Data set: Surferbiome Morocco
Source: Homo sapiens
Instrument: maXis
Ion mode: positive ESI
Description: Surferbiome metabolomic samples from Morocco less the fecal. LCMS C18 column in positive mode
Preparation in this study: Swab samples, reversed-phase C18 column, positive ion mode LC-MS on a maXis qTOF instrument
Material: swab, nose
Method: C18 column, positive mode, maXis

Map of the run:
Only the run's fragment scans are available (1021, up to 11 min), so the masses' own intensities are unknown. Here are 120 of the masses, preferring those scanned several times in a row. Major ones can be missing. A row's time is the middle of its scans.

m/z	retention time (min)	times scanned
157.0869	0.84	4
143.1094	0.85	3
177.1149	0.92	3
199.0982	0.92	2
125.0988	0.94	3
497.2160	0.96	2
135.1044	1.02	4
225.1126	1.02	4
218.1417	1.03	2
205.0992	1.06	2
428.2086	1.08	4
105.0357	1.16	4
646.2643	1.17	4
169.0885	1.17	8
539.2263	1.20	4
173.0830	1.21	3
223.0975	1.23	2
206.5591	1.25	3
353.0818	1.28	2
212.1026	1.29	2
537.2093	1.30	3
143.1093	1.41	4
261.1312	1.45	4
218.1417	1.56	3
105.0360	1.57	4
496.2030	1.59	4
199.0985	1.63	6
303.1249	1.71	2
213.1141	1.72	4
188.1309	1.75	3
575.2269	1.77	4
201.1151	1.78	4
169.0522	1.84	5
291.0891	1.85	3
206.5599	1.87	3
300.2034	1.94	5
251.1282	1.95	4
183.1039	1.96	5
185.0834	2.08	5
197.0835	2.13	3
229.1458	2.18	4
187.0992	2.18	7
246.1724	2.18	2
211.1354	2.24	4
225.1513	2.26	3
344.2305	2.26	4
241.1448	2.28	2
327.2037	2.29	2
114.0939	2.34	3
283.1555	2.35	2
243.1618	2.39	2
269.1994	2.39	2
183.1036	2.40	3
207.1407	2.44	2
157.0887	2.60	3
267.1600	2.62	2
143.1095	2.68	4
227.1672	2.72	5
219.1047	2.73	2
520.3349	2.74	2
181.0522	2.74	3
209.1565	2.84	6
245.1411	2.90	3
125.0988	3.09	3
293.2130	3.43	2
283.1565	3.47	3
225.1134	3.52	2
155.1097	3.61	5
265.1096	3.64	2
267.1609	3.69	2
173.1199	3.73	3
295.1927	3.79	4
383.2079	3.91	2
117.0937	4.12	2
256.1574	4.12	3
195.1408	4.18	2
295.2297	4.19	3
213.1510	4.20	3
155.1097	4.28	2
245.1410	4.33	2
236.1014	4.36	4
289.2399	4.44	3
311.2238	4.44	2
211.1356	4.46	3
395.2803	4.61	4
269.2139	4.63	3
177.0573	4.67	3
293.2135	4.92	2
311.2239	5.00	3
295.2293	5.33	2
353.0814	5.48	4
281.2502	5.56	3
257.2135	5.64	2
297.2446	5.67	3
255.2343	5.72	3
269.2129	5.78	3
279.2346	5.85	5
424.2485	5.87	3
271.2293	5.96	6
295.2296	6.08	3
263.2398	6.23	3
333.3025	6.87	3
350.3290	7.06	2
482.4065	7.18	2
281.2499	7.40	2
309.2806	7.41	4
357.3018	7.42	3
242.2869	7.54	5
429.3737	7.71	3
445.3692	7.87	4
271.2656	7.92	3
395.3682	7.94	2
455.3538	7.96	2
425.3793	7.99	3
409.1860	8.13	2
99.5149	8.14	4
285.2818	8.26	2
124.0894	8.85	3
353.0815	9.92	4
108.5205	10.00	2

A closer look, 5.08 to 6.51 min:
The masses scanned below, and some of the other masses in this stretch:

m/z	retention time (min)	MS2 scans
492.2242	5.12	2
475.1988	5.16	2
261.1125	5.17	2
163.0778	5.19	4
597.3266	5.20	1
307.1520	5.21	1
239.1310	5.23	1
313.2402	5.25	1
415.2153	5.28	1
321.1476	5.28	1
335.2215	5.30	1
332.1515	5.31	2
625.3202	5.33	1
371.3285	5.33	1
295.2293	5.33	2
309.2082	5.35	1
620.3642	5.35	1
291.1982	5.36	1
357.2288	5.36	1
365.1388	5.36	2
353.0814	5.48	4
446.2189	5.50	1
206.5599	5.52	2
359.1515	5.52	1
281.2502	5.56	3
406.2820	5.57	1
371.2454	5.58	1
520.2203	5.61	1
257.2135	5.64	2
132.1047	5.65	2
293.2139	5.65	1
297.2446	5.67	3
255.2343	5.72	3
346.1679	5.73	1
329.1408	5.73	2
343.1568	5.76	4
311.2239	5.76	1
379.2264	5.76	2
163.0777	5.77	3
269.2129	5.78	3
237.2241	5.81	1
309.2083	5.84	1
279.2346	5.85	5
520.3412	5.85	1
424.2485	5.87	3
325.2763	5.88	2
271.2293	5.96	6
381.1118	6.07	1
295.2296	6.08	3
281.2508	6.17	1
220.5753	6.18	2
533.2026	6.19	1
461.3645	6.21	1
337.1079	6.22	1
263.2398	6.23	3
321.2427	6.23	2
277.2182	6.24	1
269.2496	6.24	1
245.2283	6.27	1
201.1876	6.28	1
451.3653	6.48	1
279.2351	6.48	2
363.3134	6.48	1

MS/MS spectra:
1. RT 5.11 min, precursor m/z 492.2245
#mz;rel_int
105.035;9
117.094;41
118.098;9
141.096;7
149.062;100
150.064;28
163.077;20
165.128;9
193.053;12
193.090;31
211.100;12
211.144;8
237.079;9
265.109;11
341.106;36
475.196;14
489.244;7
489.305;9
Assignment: Ion formula probably C25H34NO9+. This ion alone may not settle the call. Estimated probability 0.57.
Annotated peaks: 105.035 = C7H5O+ | 149.062 = C9H9O2+ | 163.077 = C10H11O2+ | 165.128 = C11H17O+ | 193.053 = C10H9O4+ | 237.079 = C12H13O5+ | 265.109 = C14H17O5+ | 475.196 = C25H31O9+

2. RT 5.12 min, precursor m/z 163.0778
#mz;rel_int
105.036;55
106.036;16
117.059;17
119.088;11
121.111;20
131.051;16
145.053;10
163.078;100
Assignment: Ion formula C10H11O2+; adduct and structure open. A better scan would help confirm this.

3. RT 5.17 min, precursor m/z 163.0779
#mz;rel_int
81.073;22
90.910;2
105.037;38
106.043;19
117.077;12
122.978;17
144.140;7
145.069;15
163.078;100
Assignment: Ion formula C10H11O2+; adduct and structure open. A better scan would help confirm this.

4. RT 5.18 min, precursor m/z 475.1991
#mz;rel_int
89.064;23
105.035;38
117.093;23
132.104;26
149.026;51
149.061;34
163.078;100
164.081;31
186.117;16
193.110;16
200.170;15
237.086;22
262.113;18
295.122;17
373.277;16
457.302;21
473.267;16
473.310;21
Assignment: Ion formula probably C25H31O9+. A better scan would help confirm this.

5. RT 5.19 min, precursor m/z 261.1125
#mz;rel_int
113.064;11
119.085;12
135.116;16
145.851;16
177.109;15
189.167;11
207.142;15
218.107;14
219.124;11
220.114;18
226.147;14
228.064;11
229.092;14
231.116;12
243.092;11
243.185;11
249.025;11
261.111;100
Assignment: Ion formula probably C13H18NaO4+. This ion alone may not settle the call. Much of the strong signal is not assigned to this ion.

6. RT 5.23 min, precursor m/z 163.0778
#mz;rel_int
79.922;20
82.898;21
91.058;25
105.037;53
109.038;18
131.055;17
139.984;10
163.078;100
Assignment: Ion formula C10H11O2+; adduct and structure open. A better scan would help confirm this. Much of the strong signal is not assigned to this ion.

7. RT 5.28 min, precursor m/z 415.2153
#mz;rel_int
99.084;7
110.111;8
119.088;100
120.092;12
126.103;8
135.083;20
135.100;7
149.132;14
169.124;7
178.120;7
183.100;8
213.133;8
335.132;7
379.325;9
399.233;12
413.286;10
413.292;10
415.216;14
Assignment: Ion formula probably C24H31O6+. Estimated probability 0.81.
Annotated peaks: 119.088 = C9H11+ | 135.083 = C9H11O+ | 169.124 = C10H17O2+ | 335.132 = C21H19O4+ | 415.216 = precursor

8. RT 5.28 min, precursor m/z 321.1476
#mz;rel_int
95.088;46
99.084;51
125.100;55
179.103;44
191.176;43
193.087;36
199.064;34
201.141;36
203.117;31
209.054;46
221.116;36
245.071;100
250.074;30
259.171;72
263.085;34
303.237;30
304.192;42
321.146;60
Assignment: Unknown.

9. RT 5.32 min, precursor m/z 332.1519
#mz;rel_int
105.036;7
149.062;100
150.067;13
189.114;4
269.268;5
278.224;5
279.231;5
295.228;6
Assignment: Ion formula probably C18H22NO5+. Estimated probability 0.54.
Annotated peaks: 149.062 = C9H9O2+ | 189.114 = C9H17O4+

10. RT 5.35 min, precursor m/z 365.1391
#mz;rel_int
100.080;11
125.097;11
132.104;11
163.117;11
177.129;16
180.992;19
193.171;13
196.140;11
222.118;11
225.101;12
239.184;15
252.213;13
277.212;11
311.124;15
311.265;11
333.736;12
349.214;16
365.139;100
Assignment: Ion formula probably C20H22NaO5+. This ion alone may not settle the call. Much of the strong signal is not assigned to this ion.

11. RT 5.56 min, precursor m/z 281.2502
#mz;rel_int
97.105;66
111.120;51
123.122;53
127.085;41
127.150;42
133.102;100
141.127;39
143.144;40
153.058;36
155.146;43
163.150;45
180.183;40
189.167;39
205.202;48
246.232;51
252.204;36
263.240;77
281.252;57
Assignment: Ion formula probably C18H33O2+. Much of the strong signal is not assigned to this ion.

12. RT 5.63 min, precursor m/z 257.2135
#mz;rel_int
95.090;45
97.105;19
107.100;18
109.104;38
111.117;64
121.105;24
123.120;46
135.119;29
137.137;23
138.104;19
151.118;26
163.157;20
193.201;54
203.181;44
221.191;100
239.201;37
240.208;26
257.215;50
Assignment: Ion formula C15H29O3+; adduct and structure open. Much of the strong signal is not assigned to this ion.

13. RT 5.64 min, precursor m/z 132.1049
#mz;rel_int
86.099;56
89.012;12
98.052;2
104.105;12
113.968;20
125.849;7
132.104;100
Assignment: Mass differences fit CH2O2 to 86.099. By mass alone: 86.099 C5H12N+. Often a marker: 86.099 (leucine or isoleucine immonium); isomers are possible.

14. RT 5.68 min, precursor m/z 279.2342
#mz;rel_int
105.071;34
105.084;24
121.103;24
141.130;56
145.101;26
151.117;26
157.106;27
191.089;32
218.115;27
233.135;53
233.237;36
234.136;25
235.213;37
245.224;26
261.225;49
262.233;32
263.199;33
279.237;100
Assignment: Ion formula C18H31O2+; adduct and structure open.

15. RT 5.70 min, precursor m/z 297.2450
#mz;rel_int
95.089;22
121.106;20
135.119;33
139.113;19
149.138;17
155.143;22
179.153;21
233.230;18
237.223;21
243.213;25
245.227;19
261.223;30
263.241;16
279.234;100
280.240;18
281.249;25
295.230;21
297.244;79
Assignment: Ion formula C18H33O3+; adduct and structure open.

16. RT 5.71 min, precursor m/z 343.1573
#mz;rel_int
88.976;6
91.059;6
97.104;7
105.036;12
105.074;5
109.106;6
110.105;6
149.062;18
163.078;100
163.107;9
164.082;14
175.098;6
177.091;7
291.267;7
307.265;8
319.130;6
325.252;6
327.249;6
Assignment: [M+H]+ of C20H22O5, probably Di(propylene glycol) dibenzoate, CC(COCC(C)OC(=O)c1ccccc1)OC(=O)c1ccccc1. Estimated probability 0.80.
Candidates for C20H22O5 [M+H]+, with the chance of each: 80% Di(propylene glycol) dibenzoate, CC(COCC(C)OC(=O)c1ccccc1)OC(=O)c1ccccc1 | 20% something else
Annotated peaks: 105.036 = C7H5O+ benzoyl | 149.062 = C9H9O2+ (piece *C(C)OC(=O)c1ccccc1) | 163.078 = C10H11O2+ (piece *CC(C)OC(=O)c1ccccc1) | 175.098 = C8H15O4+ | 177.091 = C11H13O2+

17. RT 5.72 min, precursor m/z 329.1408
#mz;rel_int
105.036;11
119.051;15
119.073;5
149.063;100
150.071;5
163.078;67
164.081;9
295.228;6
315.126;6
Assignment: Tentatively 2-(2-benzoyloxyethoxy)ethyl 4-methylbenzoate, Cc1ccc(C(=O)OCCOCCOC(=O)c2ccccc2)cc1 (C19H20O5, [M+H]+). Estimated probability 0.58. Likely class: Benzene and substituted derivatives.
Candidates for C19H20O5 [M+H]+, with the chance of each: 58% 2-(2-benzoyloxyethoxy)ethyl 4-methylbenzoate, Cc1ccc(C(=O)OCCOCCOC(=O)c2ccccc2)cc1 | 42% something else
Annotated peaks: 105.036 = C7H5O+ | 119.051 = C8H7O+ | 149.063 = C9H9O2+ | 163.078 = C10H11O2+ | 315.126 = C18H19O5+

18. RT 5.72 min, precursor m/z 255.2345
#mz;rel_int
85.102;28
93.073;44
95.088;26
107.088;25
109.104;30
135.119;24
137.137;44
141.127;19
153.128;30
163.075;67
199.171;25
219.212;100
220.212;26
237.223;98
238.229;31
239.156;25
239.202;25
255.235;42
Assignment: Ion formula C16H31O2+; adduct and structure open.

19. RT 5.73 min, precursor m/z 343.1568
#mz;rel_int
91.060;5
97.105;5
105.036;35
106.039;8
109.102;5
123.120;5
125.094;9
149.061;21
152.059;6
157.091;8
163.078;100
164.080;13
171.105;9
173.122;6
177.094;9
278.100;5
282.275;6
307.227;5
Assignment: [M+H]+ of C20H22O5; probably Di(propylene glycol) dibenzoate, CC(COCC(C)OC(=O)c1ccccc1)OC(=O)c1ccccc1 or a near isomer. Estimated probability 0.74.
Candidates for C20H22O5 [M+H]+, with the chance of each: 43% Di(propylene glycol) dibenzoate, CC(COCC(C)OC(=O)c1ccccc1)OC(=O)c1ccccc1 | 6% 2-(2-benzoyloxypropoxy)propyl benzoate, CC(COC(=O)c1ccccc1)OCC(C)OC(=O)c1ccccc1 | 5% 3-(3-benzoyloxypropoxy)propyl benzoate, O=C(OCCCOCCCOC(=O)c1ccccc1)c1ccccc1 | 46% something else
Annotated peaks: 109.102 = C8H13+ | 149.061 = C9H9O2+ | 163.078 = C10H11O2+ | 177.094 = C11H13O2+

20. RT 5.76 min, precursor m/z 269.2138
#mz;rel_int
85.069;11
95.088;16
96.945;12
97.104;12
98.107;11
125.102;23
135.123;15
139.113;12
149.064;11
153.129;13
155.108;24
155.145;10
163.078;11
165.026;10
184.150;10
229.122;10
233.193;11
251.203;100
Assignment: Ion formula probably C16H29O3+.

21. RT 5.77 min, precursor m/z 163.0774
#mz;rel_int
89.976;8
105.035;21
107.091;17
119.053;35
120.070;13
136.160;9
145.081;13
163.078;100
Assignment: Ion formula C10H11O2+; adduct and structure open. A better scan would help confirm this.

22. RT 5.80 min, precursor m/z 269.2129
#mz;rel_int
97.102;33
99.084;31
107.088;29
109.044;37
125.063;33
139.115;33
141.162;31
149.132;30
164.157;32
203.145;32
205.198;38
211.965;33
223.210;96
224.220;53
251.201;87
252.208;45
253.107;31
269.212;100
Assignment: Ion formula C16H29O3+; adduct and structure open.

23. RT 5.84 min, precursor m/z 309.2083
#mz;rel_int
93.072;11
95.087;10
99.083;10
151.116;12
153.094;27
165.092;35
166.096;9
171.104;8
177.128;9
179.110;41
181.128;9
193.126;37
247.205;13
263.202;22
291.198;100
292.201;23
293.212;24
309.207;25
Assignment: Ion formula C18H29O4+; adduct and structure open. Estimated probability 1.00.
Annotated peaks: 93.072 = C7H9+ | 95.087 = C7H11+ | 153.094 = C9H13O2+ | 165.092 = C10H13O2+ | 171.104 = C9H15O3+ | 177.128 = C12H17O+ | 179.110 = C11H15O2+ | 193.126 = C12H17O2+ | 247.205 = C17H27O+ | 263.202 = C17H27O2+ | 291.198 = C18H27O3+ | 309.207 = precursor

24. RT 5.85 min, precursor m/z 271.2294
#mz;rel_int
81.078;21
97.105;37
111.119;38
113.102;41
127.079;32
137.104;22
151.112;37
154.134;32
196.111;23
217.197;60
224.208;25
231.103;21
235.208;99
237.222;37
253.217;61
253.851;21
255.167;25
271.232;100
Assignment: Ion formula probably C16H31O3+.

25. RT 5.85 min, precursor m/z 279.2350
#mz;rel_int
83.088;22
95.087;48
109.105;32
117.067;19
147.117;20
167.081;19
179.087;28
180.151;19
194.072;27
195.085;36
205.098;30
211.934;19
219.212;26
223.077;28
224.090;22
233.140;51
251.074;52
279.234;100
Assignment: Ion formula probably C18H31O2+. A better scan would help confirm this. Much of the strong signal is not assigned to this ion.

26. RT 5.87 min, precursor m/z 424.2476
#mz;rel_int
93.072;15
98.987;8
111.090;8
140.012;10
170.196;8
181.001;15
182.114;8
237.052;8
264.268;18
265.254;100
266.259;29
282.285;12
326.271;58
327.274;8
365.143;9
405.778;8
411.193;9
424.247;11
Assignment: Ion formula probably C19H39NO7P+. Estimated probability 0.57.
Candidates for C19H38NO7P [M+H]+, with the chance of each: 38% 2-(hexadecanoylamino)-3-phosphonooxypropanoic acid, CCCCCCCCCCCCCCCC(=O)NC(COP(=O)(O)O)C(=O)O | 5% [(2S)-2-(dodecanoylamino)-3-phosphonooxypropyl] butanoate, CCCCCCCCCCCC(=O)NC(COC(=O)CCC)COP(=O)(O)O | 3% [(2S)-3-(dodecanoylamino)-2-phosphonooxypropyl] butanoate, CCCCCCCCCCCC(=O)NCC(COC(=O)CCC)OP(=O)(O)O | 54% something else
Annotated peaks: 93.072 = C7H9+ | 140.012 = C2H7NO4P+ | 237.052 = C8H14O6P+ | 264.268 = C18H34N+ | 265.254 = C18H33O+ | 326.271 = C19H36NO3+ | 424.247 = precursor

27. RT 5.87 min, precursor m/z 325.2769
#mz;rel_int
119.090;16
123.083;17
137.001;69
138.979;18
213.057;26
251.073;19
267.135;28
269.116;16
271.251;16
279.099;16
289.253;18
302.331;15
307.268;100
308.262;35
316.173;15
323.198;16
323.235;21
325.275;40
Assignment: Ion formula probably C20H37O3+. Much of the strong signal is not assigned to this ion.

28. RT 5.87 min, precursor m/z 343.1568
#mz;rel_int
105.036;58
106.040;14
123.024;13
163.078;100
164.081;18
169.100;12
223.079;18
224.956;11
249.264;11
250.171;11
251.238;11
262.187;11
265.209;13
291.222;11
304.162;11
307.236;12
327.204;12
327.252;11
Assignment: [M+H]+ of C20H22O5; probably Di(propylene glycol) dibenzoate, CC(COCC(C)OC(=O)c1ccccc1)OC(=O)c1ccccc1 or a near isomer. Much of the strong signal is not assigned to this ion.

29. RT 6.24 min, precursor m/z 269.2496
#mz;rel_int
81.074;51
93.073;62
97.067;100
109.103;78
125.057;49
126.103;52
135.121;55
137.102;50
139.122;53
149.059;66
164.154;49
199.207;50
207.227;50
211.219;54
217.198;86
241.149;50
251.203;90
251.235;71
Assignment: Ion formula probably C17H33O2+. Much of the strong signal is not assigned to this ion.

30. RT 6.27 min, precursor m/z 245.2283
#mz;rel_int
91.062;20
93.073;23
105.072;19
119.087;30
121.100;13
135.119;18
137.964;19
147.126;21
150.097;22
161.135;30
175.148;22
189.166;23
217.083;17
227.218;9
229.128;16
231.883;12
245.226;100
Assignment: Ion formula probably C18H29+. This ion alone may not settle the call.

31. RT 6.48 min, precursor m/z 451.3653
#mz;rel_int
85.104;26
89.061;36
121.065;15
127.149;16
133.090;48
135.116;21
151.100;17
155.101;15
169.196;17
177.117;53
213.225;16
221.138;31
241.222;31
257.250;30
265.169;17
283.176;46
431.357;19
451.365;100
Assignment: C24H51O7+; most likely C24H50O7 as [M+H]+. No structure assigned.

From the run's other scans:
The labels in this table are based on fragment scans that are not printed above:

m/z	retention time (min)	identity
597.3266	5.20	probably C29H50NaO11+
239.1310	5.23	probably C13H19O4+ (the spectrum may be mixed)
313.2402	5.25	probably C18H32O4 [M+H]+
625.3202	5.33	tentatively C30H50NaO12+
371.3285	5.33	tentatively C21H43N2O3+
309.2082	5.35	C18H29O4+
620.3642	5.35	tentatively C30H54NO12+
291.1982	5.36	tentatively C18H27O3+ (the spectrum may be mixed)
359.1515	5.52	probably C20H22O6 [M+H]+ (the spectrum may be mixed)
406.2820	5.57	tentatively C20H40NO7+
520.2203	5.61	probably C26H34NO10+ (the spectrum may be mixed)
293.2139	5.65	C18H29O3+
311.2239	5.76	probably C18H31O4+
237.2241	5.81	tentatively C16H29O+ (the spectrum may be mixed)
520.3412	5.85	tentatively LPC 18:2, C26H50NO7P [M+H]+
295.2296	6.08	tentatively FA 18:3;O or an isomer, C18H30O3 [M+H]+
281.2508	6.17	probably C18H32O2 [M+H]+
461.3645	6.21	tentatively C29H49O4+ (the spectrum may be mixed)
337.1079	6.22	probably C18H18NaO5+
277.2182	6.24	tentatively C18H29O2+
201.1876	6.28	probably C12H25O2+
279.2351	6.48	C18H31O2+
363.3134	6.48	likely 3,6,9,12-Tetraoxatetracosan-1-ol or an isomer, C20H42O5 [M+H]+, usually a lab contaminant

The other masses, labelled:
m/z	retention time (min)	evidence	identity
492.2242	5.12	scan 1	tentatively C25H34NO9+
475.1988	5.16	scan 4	tentatively C25H31O9+
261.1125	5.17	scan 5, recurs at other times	tentatively C13H18NaO4+ (the spectrum may be mixed) (perhaps background, or a peak's tail)
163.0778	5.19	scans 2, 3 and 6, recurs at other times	probably C10H11O2+ (perhaps background, or a peak's tail)
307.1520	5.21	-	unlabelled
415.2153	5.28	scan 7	tentatively C24H31O6+
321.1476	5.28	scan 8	unlabelled
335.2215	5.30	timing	probably [M+Na]+ of the molecule that gives 313.2402 (C18H32O4)
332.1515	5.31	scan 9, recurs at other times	tentatively C18H22NO5+ (perhaps background, or a peak's tail)
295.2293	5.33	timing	probably [M+H-H2O]+ of the molecule that gives 313.2402 (C18H32O4)
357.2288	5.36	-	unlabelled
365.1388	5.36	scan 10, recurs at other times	tentatively C20H22NaO5+ (the spectrum may be mixed) (perhaps background, or a peak's tail)
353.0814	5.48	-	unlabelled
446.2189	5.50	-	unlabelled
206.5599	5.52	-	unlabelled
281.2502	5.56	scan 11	tentatively C18H33O2+ (the spectrum may be mixed)
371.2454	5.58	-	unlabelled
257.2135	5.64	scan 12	probably C15H29O3+ (the spectrum may be mixed)
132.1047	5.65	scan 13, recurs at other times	unlabelled (perhaps background, or a peak's tail)
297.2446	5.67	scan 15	probably C18H33O3+
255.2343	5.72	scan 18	probably C16H31O2+
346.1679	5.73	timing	probably [M+NH4]+ of the molecule that gives 329.1408 (tentatively 2-(2-benzoyloxyethoxy)ethyl 4-methylbenzoate), usually a lab contaminant
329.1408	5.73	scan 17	tentatively 2-(2-benzoyloxyethoxy)ethyl 4-methylbenzoate, C19H20O5 [M+H]+, usually a lab contaminant
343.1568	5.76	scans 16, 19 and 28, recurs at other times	likely Di(propylene glycol) dibenzoate, C20H22O5 [M+H]+, usually a lab contaminant (perhaps background, or a peak's tail)
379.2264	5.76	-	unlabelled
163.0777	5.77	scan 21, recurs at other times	probably C10H11O2+ (perhaps background, or a peak's tail)
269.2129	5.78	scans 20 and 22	tentatively C16H29O3+
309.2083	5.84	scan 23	C18H29O4+
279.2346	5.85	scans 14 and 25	probably C18H31O2+
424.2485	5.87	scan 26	tentatively C19H39NO7P+
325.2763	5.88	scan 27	tentatively C20H37O3+ (the spectrum may be mixed)
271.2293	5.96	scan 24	tentatively C16H31O3+
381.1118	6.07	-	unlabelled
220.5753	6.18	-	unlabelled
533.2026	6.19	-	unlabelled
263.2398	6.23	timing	probably [M+H-H2O]+ of the molecule that gives 281.2508 (C18H32O2)
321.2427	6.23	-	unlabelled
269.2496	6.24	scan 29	tentatively C17H33O2+ (the spectrum may be mixed)
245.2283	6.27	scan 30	tentatively C18H29+
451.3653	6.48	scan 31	probably C24H50O7 [M+H]+

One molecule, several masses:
- At 5.25 min, 3 masses probably come from one molecule, C18H32O4: 313.2402 [M+H]+, 335.2215 [M+Na]+ and 295.2293 [M+H-H2O]+.
- At 5.73 min, 2 masses probably come from one molecule, tentatively 2-(2-benzoyloxyethoxy)ethyl 4-methylbenzoate (C19H20O5), usually a lab contaminant: 329.1408 [M+H]+ and 346.1679 [M+NH4]+.
- At 6.17 min, 2 masses probably come from one molecule, C18H32O2: 281.2508 [M+H]+ and 263.2398 [M+H-H2O]+.